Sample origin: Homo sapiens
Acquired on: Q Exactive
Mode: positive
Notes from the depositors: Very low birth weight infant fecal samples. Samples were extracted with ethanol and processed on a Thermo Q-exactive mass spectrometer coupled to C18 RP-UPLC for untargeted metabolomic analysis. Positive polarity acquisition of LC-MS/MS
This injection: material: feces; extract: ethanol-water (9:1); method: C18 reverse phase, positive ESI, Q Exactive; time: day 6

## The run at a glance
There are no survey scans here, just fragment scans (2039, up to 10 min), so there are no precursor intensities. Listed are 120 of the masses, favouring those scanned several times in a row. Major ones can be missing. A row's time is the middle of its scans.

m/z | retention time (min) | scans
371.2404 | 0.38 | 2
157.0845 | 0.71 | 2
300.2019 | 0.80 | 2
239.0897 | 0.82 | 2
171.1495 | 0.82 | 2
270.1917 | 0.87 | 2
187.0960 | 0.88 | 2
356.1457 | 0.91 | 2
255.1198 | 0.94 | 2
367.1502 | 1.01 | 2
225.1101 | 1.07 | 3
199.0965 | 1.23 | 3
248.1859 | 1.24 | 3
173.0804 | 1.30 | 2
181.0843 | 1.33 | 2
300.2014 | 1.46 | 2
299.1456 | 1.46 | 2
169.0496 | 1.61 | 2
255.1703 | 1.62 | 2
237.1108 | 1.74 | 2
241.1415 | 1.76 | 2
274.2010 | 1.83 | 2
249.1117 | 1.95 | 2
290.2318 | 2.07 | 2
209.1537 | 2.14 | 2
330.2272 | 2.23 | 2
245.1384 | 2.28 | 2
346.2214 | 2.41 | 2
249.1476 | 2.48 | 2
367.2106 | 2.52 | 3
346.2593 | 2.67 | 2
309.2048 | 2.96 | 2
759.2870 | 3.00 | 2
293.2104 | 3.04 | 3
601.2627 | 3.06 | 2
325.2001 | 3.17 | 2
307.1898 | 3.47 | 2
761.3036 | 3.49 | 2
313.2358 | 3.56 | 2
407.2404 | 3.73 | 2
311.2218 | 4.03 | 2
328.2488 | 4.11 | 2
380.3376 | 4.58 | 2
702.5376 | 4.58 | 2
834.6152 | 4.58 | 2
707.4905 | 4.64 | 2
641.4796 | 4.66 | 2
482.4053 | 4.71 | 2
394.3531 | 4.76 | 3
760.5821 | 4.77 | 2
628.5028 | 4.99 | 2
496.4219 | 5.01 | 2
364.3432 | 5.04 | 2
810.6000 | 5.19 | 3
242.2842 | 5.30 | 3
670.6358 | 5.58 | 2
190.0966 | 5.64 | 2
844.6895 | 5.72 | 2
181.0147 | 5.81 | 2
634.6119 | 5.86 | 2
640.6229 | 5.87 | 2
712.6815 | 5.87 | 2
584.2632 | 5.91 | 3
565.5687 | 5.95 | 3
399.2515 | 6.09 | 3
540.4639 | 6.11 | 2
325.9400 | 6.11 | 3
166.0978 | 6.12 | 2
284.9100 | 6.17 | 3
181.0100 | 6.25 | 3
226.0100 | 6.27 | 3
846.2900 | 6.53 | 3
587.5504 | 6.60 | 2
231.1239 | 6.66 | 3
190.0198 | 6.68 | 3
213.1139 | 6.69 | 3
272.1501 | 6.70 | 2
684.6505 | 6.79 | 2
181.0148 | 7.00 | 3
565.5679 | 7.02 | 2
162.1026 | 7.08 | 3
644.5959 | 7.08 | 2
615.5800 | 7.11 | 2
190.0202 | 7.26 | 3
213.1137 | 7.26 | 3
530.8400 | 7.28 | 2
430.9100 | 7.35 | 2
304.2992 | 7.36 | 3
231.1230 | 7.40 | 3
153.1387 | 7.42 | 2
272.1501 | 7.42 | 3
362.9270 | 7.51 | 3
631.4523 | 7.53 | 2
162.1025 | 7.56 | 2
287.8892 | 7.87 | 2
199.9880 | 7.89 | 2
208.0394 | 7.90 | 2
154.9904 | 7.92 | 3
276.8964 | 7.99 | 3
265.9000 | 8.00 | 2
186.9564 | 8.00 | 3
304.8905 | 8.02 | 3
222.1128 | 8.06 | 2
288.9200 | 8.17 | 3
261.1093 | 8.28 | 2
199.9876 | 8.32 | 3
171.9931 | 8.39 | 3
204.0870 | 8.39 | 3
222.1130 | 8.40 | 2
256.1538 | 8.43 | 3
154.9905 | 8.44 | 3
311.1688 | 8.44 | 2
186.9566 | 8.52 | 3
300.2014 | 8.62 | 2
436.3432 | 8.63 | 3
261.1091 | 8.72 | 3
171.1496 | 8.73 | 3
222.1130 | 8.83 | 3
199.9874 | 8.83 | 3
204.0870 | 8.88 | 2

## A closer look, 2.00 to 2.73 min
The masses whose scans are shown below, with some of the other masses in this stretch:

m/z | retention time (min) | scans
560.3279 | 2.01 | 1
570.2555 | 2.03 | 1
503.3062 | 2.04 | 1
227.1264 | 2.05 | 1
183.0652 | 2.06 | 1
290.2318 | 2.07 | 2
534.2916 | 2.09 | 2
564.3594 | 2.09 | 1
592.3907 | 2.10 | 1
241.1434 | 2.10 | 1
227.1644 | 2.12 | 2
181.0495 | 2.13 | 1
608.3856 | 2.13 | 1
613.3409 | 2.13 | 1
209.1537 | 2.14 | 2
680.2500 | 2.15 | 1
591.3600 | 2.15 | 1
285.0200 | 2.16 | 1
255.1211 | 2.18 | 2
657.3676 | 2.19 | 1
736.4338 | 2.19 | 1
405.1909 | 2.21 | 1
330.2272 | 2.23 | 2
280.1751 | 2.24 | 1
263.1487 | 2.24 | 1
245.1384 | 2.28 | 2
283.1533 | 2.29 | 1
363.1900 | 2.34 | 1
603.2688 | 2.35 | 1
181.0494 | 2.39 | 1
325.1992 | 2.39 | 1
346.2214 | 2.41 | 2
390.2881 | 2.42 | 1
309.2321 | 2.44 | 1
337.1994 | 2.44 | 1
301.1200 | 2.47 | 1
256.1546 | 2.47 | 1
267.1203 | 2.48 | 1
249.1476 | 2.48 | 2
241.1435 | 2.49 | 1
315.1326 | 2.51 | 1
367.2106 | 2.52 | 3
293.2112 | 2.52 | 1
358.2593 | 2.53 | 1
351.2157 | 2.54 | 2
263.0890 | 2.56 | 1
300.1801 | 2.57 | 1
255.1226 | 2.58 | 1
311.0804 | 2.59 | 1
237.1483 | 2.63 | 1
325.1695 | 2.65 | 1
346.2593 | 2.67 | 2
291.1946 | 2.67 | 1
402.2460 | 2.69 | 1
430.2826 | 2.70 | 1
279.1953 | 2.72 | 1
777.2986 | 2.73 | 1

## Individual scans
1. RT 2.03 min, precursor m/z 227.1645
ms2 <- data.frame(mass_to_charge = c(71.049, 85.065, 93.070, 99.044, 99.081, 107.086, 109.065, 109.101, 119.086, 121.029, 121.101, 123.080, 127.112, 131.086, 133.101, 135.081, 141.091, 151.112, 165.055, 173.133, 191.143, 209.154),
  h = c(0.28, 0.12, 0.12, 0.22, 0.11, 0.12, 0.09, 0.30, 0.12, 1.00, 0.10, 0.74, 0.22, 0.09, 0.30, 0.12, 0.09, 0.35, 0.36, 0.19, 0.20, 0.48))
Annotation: Likely formula C13H22O3 ([M+H]+, ion C13H23O3+). Estimated probability 0.99.
Annotated peaks:
  71.049 C4H7O+
  85.065 C5H9O+
  93.070 C7H9+
  99.044 C5H7O2+
  99.081 C6H11O+
  107.086 C8H11+
  109.065 C7H9O+
  109.101 C8H13+
  119.086 C9H11+
  121.101 C9H13+
  123.080 C8H11O+
  127.112 C8H15O+
  131.086 C10H11+
  133.101 C10H13+
  141.091 C8H13O2+ (C5H10O lost)
  151.112 C10H15O+ (C3H8O2 lost)
  173.133 C13H17+ (3 H2O lost)
  191.143 C13H19O+ (2 H2O lost)
  209.154 C13H21O2+ (H2O lost)

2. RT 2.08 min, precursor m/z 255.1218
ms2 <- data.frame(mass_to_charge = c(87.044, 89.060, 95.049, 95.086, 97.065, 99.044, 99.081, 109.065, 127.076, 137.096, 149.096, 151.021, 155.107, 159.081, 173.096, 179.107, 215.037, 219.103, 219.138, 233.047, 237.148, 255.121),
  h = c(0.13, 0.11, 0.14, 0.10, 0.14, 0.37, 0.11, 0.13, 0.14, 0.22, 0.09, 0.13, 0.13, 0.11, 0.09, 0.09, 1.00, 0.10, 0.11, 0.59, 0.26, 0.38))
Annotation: The ion is C13H19O5+. This ion alone may not settle the call.

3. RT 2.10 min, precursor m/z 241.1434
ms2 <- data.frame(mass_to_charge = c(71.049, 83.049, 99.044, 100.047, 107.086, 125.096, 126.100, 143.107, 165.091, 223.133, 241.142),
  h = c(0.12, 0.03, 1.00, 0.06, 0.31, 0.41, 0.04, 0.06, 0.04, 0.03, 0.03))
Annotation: Likely formula C13H20O4 ([M+H]+, ion C13H21O4+). Estimated probability 0.86.
Possible structures for C13H20O4 [M+H]+ (probability):
  6,6-dimethylundecane-2,5,7,10-tetrone, CC(=O)CCC(=O)C(C)(C)C(=O)CCC(C)=O (in silico) (0.13)
  tridecane-2,5,9,12-tetrone, CC(=O)CCC(=O)CCCC(=O)CCC(C)=O (0.08)
  CC12CCC3(OO1)C(C)(C)CCC(=O)C3(C)O2 (0.03)
  not listed (0.76)
Annotated peaks:
  71.049 C4H7O+
  99.044 C5H7O2+
  107.086 C8H11+
  125.096 C8H13O+
  143.107 C8H15O2+ (C5H6O2 lost)
  165.091 C10H13O2+ (C3H8O2 lost)
  241.142 C13H21O4+ precursor

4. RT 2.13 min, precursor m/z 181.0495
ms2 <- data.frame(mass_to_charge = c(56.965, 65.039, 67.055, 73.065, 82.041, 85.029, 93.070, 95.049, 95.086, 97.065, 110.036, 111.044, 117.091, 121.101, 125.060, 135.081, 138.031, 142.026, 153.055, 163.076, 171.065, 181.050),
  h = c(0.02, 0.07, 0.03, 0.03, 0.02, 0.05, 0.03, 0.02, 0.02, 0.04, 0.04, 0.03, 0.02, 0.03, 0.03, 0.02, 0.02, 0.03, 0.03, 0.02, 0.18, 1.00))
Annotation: The ion is C9H9O4+. Possibly formed in the source. Estimated probability 1.00.
Annotated peaks:
  65.039 C5H5+
  67.055 C5H7+
  85.029 C4H5O2+ (C5H4O2 lost)
  93.070 C7H9+ (C2O4 lost)
  95.049 C6H7O+ (C3H2O3 lost)
  97.065 C6H9O+ (C3O3 lost)
  110.036 C6H6O2+•
  111.044 C6H7O2+ (C3H2O2 lost)
  125.060 C7H9O2+ (C2O2 lost)
  138.031 C7H6O3+•
  142.026 C6H6O4+•
  153.055 C8H9O3+ (CO lost)
  181.050 C9H9O4+ precursor

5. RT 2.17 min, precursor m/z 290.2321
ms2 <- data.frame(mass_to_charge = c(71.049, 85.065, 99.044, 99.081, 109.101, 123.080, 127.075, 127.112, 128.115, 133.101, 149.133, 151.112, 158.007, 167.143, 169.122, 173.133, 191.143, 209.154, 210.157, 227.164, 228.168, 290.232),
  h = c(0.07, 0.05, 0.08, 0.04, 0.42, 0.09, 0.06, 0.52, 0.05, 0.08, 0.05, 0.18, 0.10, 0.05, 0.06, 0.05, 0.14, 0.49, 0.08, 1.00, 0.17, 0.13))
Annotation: Likely formula C15H28O4 ([M+NH4]+, ion C15H32NO4+). Estimated probability 0.84.
Annotated peaks:
  71.049 C4H7O+
  85.065 C5H9O+
  99.044 C5H7O2+
  99.081 C6H11O+
  109.101 C8H13+
  123.080 C8H11O+
  127.075 C7H11O2+
  127.112 C8H15O+
  133.101 C10H13+
  149.133 C11H17+
  151.112 C10H15O+
  173.133 C13H17+
  191.143 C13H19O+
  209.154 C13H21O2+
  227.164 C13H23O3+
  290.232 C15H32NO4+ precursor

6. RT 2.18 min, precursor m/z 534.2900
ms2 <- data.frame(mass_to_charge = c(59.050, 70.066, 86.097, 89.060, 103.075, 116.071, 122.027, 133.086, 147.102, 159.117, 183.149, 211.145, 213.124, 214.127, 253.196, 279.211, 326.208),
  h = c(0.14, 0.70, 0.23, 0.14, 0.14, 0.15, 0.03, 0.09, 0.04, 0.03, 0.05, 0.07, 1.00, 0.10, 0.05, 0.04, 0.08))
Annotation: Likely formula C26H39N5O7 ([M+H]+, ion C26H40N5O7+). Estimated probability 0.92.
Annotated peaks:
  59.050 C3H7O+
  70.066 C4H8N+
  86.097 C5H12N+
  103.075 C5H11O2+
  116.071 C5H10NO2+
  147.102 C7H15O3+
  183.149 C10H19N2O+
  211.145 C11H19N2O2+
  213.124 C10H17N2O3+
  253.196 C19H25+
  326.208 C16H28N3O4+

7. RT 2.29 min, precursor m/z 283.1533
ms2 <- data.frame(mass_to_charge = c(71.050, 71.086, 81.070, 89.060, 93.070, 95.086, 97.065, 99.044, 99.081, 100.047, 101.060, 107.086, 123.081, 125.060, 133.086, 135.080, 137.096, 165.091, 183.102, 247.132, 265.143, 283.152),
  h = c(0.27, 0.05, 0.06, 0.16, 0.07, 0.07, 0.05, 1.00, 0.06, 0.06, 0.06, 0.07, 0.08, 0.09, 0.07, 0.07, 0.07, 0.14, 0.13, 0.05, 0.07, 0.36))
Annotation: Best ion formula, uncertain: C15H23O5+. This scan alone may not settle the call. Estimated probability 0.80.
Annotated peaks:
  71.050 C4H7O+
  71.086 C5H11+
  81.070 C6H9+
  89.060 C4H9O2+
  93.070 C7H9+
  95.086 C7H11+
  97.065 C6H9O+
  99.044 C5H7O2+
  99.081 C6H11O+
  101.060 C5H9O2+
  107.086 C8H11+
  123.081 C8H11O+
  125.060 C7H9O2+
  133.086 C6H13O3+
  135.080 C9H11O+
  137.096 C9H13O+
  165.091 C10H13O2+
  183.102 C10H15O3+
  247.132 C15H19O3+ (2 H2O lost)
  265.143 C15H21O4+ (H2O lost)
  283.152 C15H23O5+ precursor

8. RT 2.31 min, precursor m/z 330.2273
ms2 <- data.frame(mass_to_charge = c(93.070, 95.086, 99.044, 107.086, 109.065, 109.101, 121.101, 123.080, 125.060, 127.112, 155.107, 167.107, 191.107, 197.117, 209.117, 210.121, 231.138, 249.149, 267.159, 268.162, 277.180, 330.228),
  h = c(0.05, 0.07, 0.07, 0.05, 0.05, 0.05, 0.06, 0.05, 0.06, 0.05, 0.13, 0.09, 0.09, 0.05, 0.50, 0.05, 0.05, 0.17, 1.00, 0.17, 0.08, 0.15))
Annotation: Likely formula C17H28O5 ([M+NH4]+, ion C17H32NO5+). Estimated probability 0.83.
Possible structures for C17H28O5 [M+NH4]+ (probability):
  Arteether, CCOC1OC2OC3(C)CCC4C(C)CCC(C1C)C24OO3 (0.22)
  not listed (0.78)
Annotated peaks:
  93.070 C7H9+
  95.086 C7H11+
  99.044 C5H7O2+
  107.086 C8H11+
  109.065 C7H9O+
  109.101 C8H13+
  121.101 C9H13+
  123.080 C8H11O+
  125.060 C7H9O2+
  127.112 C8H15O+
  155.107 C9H15O2+
  167.107 C10H15O2+
  197.117 C11H17O3+
  231.138 C15H19O2+
  249.149 C15H21O3+
  267.159 C15H23O4+
  277.180 C17H25O3+ (2 H2O + NH3 lost)
  330.228 C17H32NO5+ precursor

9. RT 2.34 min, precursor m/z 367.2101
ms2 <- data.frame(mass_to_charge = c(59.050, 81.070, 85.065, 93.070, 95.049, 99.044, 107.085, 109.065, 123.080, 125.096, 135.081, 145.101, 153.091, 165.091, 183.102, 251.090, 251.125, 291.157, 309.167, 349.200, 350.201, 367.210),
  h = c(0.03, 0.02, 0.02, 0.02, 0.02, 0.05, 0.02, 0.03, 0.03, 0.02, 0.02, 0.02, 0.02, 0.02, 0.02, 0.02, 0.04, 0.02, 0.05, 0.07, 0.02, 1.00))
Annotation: A weak lead: FA 18:2;O4, C18H32O6, [M+Na]+. Estimated probability 0.57.
Annotated peaks:
  59.050 C3H7O+
  81.070 C6H9+
  85.065 C5H9O+
  93.070 C7H9+
  95.049 C6H7O+
  99.044 C5H7O2+
  107.085 C8H11+
  109.065 C7H9O+
  123.080 C8H11O+
  125.096 C8H13O+
  135.081 C9H11O+
  145.101 C11H13+
  153.091 C9H13O2+
  165.091 C10H13O2+
  183.102 C10H15O3+
  251.090 C11H16NaO5+
  251.125 C12H20NaO4+
  291.157 C15H24NaO4+ (C3H8O2 lost)
  309.167 C15H26NaO5+ (C3H6O lost)
  349.200 C18H30NaO5+ (H2O lost)
  367.210 C18H32NaO6+ precursor

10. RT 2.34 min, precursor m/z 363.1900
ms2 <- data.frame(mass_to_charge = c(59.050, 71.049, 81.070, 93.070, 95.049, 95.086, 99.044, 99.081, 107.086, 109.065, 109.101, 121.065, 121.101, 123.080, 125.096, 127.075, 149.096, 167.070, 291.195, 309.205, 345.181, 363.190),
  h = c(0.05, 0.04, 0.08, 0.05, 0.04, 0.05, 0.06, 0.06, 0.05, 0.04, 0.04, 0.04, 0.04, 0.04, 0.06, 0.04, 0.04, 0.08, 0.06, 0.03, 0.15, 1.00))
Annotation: Best ion formula, uncertain: C19H27N2O5+. This scan alone may not settle the call. Estimated probability 0.81.
Annotated peaks:
  59.050 C3H7O+
  71.049 C4H7O+
  81.070 C6H9+
  93.070 C7H9+
  95.049 C6H7O+
  95.086 C7H11+
  99.044 C5H7O2+
  99.081 C6H11O+
  107.086 C8H11+
  109.065 C7H9O+
  109.101 C8H13+
  121.065 C8H9O+
  121.101 C9H13+
  123.080 C8H11O+
  125.096 C8H13O+
  127.075 C7H11O2+
  149.096 C10H13O+
  167.070 C9H11O3+
  291.195 C18H27O3+ (CN2O2 lost)
  345.181 C19H25N2O4+ (H2O lost)
  363.190 C19H27N2O5+ precursor

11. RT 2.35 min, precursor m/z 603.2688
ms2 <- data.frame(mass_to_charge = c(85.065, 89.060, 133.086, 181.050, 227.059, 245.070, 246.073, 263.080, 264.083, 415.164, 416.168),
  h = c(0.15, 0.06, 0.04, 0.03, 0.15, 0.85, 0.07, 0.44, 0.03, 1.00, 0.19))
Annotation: Fragments with one fitting formula: 89.060 C4H9O2+. Tentative formulas, best first: C32H40N2NaO8+ 0.12. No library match.

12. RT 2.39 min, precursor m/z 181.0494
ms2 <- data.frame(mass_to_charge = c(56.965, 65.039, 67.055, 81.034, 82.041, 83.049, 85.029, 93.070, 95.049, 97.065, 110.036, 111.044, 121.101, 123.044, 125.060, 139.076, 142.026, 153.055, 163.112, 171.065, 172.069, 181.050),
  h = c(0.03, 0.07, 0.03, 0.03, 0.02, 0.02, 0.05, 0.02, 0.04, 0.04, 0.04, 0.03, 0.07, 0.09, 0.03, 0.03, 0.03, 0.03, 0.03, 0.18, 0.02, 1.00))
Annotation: Tentatively Syringic acid, COc1cc(C(=O)O)cc(OC)c1O (C9H10O5, [M+H-H2O]+). Estimated probability 0.56.
Possible structures for C9H10O5 [M+H-H2O]+ (probability):
  Syringic acid, COc1cc(C(=O)O)cc(OC)c1O (0.56)
  3-Hydroxy-4,5-dimethoxybenzoic acid, COc1cc(C(=O)O)cc(O)c1OC (0.05)
  not listed (0.39)
Annotated peaks:
  65.039 C5H5+
  67.055 C5H7+
  81.034 C5H5O+
  83.049 C5H7O+ (C4H2O3 lost)
  85.029 C4H5O2+ (C5H4O2 lost)
  93.070 C7H9+ (C2O4 lost)
  95.049 C6H7O+ (C3H2O3 lost)
  97.065 C6H9O+ (C3O3 lost)
  110.036 C6H6O2+•
  111.044 C6H7O2+ (C3H2O2 lost)
  123.044 C7H7O2+ (C2H2O2 lost)
  125.060 C7H9O2+ (C2O2 lost)
  142.026 C6H6O4+•
  153.055 C8H9O3+ (CO lost)
  181.050 C9H9O4+ precursor

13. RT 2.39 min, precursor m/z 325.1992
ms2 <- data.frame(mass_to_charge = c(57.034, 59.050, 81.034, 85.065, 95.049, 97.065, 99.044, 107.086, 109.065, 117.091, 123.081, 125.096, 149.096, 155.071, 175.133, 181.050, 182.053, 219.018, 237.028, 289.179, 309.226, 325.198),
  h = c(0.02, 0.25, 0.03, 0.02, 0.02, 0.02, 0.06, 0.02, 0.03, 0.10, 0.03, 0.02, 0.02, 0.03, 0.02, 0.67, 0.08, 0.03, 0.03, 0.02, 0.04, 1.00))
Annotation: Tentative formulas, best first: C18H29O5+ 0.72. Under C18H29O5+: assigned ions: 181.050 C9H9O4+, 123.081 C8H11O+, 117.091 C6H13O2+, 109.065 C7H9O+, 99.044 C5H7O2+, 81.034 C5H5O+, 59.050 C3H7O+. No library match.

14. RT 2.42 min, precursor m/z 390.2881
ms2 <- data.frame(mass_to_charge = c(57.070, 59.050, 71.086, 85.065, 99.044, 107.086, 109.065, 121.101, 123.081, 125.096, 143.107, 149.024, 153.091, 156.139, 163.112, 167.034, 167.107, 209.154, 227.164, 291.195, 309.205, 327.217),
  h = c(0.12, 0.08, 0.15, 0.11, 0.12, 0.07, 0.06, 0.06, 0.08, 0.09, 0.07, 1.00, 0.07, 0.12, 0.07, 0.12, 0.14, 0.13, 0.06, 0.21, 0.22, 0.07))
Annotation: Fragments with one fitting formula: 121.101 C9H13+, 107.086 C8H11+, 71.086 C5H11+, 59.050 C3H7O+, 57.070 C4H9+. Formula: undetermined. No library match.

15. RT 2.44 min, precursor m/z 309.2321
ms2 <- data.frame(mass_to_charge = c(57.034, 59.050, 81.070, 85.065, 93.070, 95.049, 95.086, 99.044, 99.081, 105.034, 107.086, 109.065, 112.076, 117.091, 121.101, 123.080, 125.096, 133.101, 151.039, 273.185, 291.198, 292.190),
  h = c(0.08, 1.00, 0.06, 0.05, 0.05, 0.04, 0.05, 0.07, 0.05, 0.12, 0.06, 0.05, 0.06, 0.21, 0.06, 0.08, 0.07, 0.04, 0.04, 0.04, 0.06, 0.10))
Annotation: Fragments with one fitting formula: 121.101 C9H13+, 107.086 C8H11+, 81.070 C6H9+, 59.050 C3H7O+, 57.034 C3H5O+. Formula: undetermined. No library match.

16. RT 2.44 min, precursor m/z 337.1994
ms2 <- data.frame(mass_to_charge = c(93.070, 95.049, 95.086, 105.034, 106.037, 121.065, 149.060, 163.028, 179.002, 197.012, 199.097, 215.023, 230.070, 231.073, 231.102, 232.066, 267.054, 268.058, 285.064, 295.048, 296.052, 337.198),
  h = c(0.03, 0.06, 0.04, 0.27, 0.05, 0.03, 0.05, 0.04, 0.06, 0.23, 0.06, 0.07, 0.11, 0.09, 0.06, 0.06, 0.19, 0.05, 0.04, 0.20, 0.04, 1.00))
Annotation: Fragments with one fitting formula: 95.086 C7H11+, 93.070 C7H9+. Formula: undetermined. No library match.

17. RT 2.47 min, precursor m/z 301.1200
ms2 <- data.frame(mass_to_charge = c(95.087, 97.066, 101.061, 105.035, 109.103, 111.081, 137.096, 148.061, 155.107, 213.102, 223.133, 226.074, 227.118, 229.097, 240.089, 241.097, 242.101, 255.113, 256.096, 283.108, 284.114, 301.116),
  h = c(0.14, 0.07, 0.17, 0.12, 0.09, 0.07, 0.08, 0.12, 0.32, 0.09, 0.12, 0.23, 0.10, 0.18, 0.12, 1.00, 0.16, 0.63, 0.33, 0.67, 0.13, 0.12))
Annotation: The ion is C16H17N2O4+. Estimated probability 1.00.
Possible structures for C16H16N2O4 [M+H]+ (probability):
  C=CC1=C(C)C(=CC2=NC(=O)C(CCC(=O)O)=C2C)NC1=O (0.08)
  C=CC1=C(C)C(=O)NC1=CC1=C(C)C(=CCC(=O)O)C(=O)N1 (in silico) (0.06)
  CCc1cc(=O)n(C)c2c1C(=O)C1=C(NC(O)C=C1C)C2=O (0.03)
  not listed (0.83)
Annotated peaks:
  111.081 C7H11O+
  137.096 C9H13O+
  148.061 C5H10NO4+
  213.102 C13H13N2O+ (C3H4O3 lost)
  226.074 C13H10N2O2+•
  227.118 C14H15N2O+ (C2H2O3 lost)
  229.097 C13H13N2O2+ (C3H4O2 lost)
  240.089 C14H12N2O2+•
  241.097 C14H13N2O2+ (C2H4O2 lost)
  255.113 C15H15N2O2+ (CH2O2 lost)
  256.096 C15H14NO3+ (CH3NO lost)
  283.108 C16H15N2O3+ (H2O lost)
  301.116 C16H17N2O4+ precursor

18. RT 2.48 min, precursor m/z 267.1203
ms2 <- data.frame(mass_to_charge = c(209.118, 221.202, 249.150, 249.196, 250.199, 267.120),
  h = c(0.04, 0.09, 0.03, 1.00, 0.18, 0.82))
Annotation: Best ion formula, uncertain: C12H20NaO5+. This scan alone may not settle the call.

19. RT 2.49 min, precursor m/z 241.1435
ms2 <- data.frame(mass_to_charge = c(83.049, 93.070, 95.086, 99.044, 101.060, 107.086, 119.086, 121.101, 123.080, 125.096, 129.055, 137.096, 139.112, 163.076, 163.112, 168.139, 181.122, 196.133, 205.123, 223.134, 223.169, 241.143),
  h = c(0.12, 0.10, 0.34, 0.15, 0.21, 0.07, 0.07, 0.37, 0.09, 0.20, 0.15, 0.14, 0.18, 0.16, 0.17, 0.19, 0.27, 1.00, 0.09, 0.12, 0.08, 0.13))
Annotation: Best ion formula, uncertain: C13H21O4+. Estimated probability 0.87.
Possible structures for C13H20O4 [M+H]+ (probability):
  bis(prop-2-enyl) heptanedioate, C=CCOC(=O)CCCCCC(=O)OCC=C (0.04)
  C#CCOC(=O)CCCCCCCCC(=O)O (in silico) (0.03)
  9-acetyloxynona-2,7-dienyl acetate, CC(=O)OCC=CCCCC=CCOC(C)=O (0.03)
  not listed (0.90)
Annotated peaks:
  83.049 C5H7O+
  93.070 C7H9+
  95.086 C7H11+
  99.044 C5H7O2+
  101.060 C5H9O2+
  107.086 C8H11+
  119.086 C9H11+
  121.101 C9H13+
  123.080 C8H11O+
  125.096 C8H13O+
  129.055 C6H9O3+
  137.096 C9H13O+
  139.112 C9H15O+
  163.076 C10H11O2+
  163.112 C11H15O+ (C2H6O3 lost)
  181.122 C11H17O2+ (C2H4O2 lost)
  205.123 C13H17O2+ (2 H2O lost)
  223.134 C13H19O3+ (H2O lost)
  241.143 C13H21O4+ precursor

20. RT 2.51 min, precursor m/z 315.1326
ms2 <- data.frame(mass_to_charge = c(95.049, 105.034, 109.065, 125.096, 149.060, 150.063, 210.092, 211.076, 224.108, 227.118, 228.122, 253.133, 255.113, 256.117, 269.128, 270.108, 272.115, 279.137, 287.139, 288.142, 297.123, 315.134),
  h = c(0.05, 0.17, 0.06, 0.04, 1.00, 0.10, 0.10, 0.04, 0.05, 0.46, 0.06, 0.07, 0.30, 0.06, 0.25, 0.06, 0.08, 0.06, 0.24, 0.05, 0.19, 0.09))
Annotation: Likely metal adduct ion. Estimated probability 0.53.

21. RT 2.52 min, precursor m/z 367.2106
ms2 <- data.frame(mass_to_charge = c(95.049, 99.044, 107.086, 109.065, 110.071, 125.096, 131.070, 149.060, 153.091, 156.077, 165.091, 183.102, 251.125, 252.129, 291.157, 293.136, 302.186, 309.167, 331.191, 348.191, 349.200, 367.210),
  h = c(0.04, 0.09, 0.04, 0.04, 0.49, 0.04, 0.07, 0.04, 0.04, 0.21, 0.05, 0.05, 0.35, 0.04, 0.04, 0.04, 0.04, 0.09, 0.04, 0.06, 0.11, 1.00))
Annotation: The ion is C20H31O6+. This scan alone may not settle the call.

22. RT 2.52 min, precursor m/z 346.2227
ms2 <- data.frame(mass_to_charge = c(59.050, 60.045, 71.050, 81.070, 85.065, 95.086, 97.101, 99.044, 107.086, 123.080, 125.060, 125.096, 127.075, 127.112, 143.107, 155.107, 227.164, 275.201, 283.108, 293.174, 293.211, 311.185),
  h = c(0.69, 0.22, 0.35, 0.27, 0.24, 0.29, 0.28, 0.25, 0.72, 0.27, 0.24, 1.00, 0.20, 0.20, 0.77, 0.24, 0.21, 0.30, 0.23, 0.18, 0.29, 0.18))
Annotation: Best ion formula, uncertain: C17H32NO6+. Estimated probability 0.81.
Annotated peaks:
  59.050 C3H7O+
  71.050 C4H7O+
  81.070 C6H9+
  85.065 C5H9O+
  95.086 C7H11+
  97.101 C7H13+
  99.044 C5H7O2+
  107.086 C8H11+
  123.080 C8H11O+
  125.060 C7H9O2+
  125.096 C8H13O+
  127.075 C7H11O2+
  127.112 C8H15O+
  143.107 C8H15O2+
  155.107 C9H15O2+
  227.164 C13H23O3+
  293.174 C17H25O4+ (2 H2O + NH3 lost)
  311.185 C17H27O5+ (H2O + NH3 lost)

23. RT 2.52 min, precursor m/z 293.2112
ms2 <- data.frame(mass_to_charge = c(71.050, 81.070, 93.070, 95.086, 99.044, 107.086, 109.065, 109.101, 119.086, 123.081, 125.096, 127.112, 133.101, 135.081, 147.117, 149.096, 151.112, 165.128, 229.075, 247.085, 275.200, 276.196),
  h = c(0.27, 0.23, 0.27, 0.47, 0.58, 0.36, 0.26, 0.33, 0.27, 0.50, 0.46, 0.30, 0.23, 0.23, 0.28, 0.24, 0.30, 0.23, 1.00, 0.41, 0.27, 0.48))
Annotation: The ion is C18H29O3+. Estimated probability 1.00.
Annotated peaks:
  71.050 C4H7O+
  81.070 C6H9+
  93.070 C7H9+
  95.086 C7H11+
  99.044 C5H7O2+
  107.086 C8H11+
  109.065 C7H9O+
  109.101 C8H13+
  119.086 C9H11+
  123.081 C8H11O+
  125.096 C8H13O+
  127.112 C8H15O+
  133.101 C10H13+
  135.081 C9H11O+
  147.117 C11H15+
  149.096 C10H13O+
  151.112 C10H15O+
  165.128 C11H17O+
  275.200 C18H27O2+ (H2O lost)

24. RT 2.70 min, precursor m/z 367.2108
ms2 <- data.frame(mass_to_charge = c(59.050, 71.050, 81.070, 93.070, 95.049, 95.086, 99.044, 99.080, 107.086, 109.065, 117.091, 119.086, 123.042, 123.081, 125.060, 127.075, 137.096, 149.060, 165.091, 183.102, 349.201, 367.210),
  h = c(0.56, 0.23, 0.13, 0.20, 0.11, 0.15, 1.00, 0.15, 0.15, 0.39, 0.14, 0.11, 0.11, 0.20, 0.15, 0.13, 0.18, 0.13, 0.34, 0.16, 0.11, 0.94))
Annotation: Likely formula C20H30O6 ([M+H]+, ion C20H31O6+). This scan alone may not settle the call. Estimated probability 0.71.
Annotated peaks:
  59.050 C3H7O+
  71.050 C4H7O+
  81.070 C6H9+
  93.070 C7H9+
  95.049 C6H7O+
  95.086 C7H11+
  99.044 C5H7O2+
  99.080 C6H11O+
  107.086 C8H11+
  109.065 C7H9O+
  117.091 C6H13O2+
  119.086 C9H11+
  123.081 C8H11O+
  125.060 C7H9O2+
  127.075 C7H11O2+
  137.096 C9H13O+
  149.060 C9H9O2+
  165.091 C10H13O2+
  183.102 C10H15O3+
  349.201 C20H29O5+ (H2O lost)
  367.210 C20H31O6+ precursor

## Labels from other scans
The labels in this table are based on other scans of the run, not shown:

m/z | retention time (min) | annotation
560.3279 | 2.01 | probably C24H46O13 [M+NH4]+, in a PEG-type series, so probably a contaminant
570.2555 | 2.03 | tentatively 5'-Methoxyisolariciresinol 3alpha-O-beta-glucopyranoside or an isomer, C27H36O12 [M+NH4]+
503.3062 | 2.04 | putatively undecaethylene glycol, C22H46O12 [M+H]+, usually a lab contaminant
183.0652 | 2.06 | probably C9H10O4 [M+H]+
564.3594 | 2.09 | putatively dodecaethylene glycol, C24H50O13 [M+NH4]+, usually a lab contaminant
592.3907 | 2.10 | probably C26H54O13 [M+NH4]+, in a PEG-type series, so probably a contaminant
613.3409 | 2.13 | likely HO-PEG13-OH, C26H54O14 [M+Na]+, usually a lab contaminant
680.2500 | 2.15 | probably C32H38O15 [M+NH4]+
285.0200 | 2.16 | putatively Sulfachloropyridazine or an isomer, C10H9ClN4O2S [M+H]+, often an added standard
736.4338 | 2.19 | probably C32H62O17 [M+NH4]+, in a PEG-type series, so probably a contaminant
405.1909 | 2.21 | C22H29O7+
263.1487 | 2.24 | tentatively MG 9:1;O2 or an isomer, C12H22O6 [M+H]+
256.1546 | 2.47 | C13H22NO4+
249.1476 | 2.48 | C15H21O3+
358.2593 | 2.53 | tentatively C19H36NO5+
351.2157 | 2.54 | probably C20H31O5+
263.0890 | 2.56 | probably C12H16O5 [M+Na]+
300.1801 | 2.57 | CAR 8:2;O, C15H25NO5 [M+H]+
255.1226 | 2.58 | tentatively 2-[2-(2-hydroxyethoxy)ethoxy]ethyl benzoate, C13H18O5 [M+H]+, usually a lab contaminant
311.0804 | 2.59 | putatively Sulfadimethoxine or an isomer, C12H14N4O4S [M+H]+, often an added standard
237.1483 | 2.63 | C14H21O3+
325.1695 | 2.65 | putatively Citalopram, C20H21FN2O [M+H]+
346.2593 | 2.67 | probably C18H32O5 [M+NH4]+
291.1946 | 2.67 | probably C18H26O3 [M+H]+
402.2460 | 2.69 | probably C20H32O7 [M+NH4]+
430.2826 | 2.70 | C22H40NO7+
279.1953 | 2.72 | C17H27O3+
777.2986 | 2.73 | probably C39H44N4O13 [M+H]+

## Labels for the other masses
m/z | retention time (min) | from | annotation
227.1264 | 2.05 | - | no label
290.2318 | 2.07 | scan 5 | probably C15H28O4 [M+NH4]+
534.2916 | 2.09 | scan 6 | probably C26H39N5O7 [M+H]+
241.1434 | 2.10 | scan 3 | probably C13H20O4 [M+H]+
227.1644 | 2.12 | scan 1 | probably C13H22O3 [M+H]+
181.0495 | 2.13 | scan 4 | C9H9O4+
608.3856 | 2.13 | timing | probably [M+NH4]+ of the molecule that gives 613.3409 (likely HO-PEG13-OH), usually a lab contaminant
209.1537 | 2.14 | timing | probably [M+H-H2O]+ of the molecule that gives 227.1644 (C13H22O3)
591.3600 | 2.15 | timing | probably [M+H]+ of the molecule that gives 613.3409 (likely HO-PEG13-OH), usually a lab contaminant
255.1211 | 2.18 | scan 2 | probably C13H19O5+
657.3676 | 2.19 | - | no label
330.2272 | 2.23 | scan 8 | probably C17H28O5 [M+NH4]+
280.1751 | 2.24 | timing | probably [M+NH4]+ of the molecule that gives 263.1487 (tentatively MG 9:1;O2 or an isomer)
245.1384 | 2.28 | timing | probably [M+H-H2O]+ of the molecule that gives 263.1487 (tentatively MG 9:1;O2 or an isomer)
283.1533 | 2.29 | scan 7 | tentatively C15H23O5+
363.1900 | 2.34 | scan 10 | tentatively C19H27N2O5+
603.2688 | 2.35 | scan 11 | no label
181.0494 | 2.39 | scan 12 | tentatively Syringic acid, C9H10O5 [M+H-H2O]+
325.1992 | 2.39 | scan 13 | no label
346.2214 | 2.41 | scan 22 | tentatively C17H32NO6+
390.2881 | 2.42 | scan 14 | no label
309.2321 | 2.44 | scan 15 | no label
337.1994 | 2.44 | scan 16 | no label
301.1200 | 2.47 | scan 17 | C16H17N2O4+
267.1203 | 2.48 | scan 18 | tentatively C12H20NaO5+
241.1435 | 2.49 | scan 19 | tentatively C13H21O4+
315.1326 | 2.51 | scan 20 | probably a metal adduct ion
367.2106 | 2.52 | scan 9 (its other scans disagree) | tentatively FA 18:2;O4, C18H32O6 [M+Na]+
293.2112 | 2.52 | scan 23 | C18H29O3+

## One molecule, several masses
- At 2.12 min, 2 masses probably come from one molecule, C13H22O3: 227.1644 [M+H]+ and 209.1537 [M+H-H2O]+.
- At 2.13 min, 3 masses probably come from one molecule, likely HO-PEG13-OH (C26H54O14), usually a lab contaminant: 613.3409 [M+Na]+, 591.3600 [M+H]+ and 608.3856 [M+NH4]+.
- At 2.24 min, 3 masses probably come from one molecule, tentatively MG 9:1;O2 or an isomer (C12H22O6): 263.1487 [M+H]+, 280.1751 [M+NH4]+ and 245.1384 [M+H-H2O]+.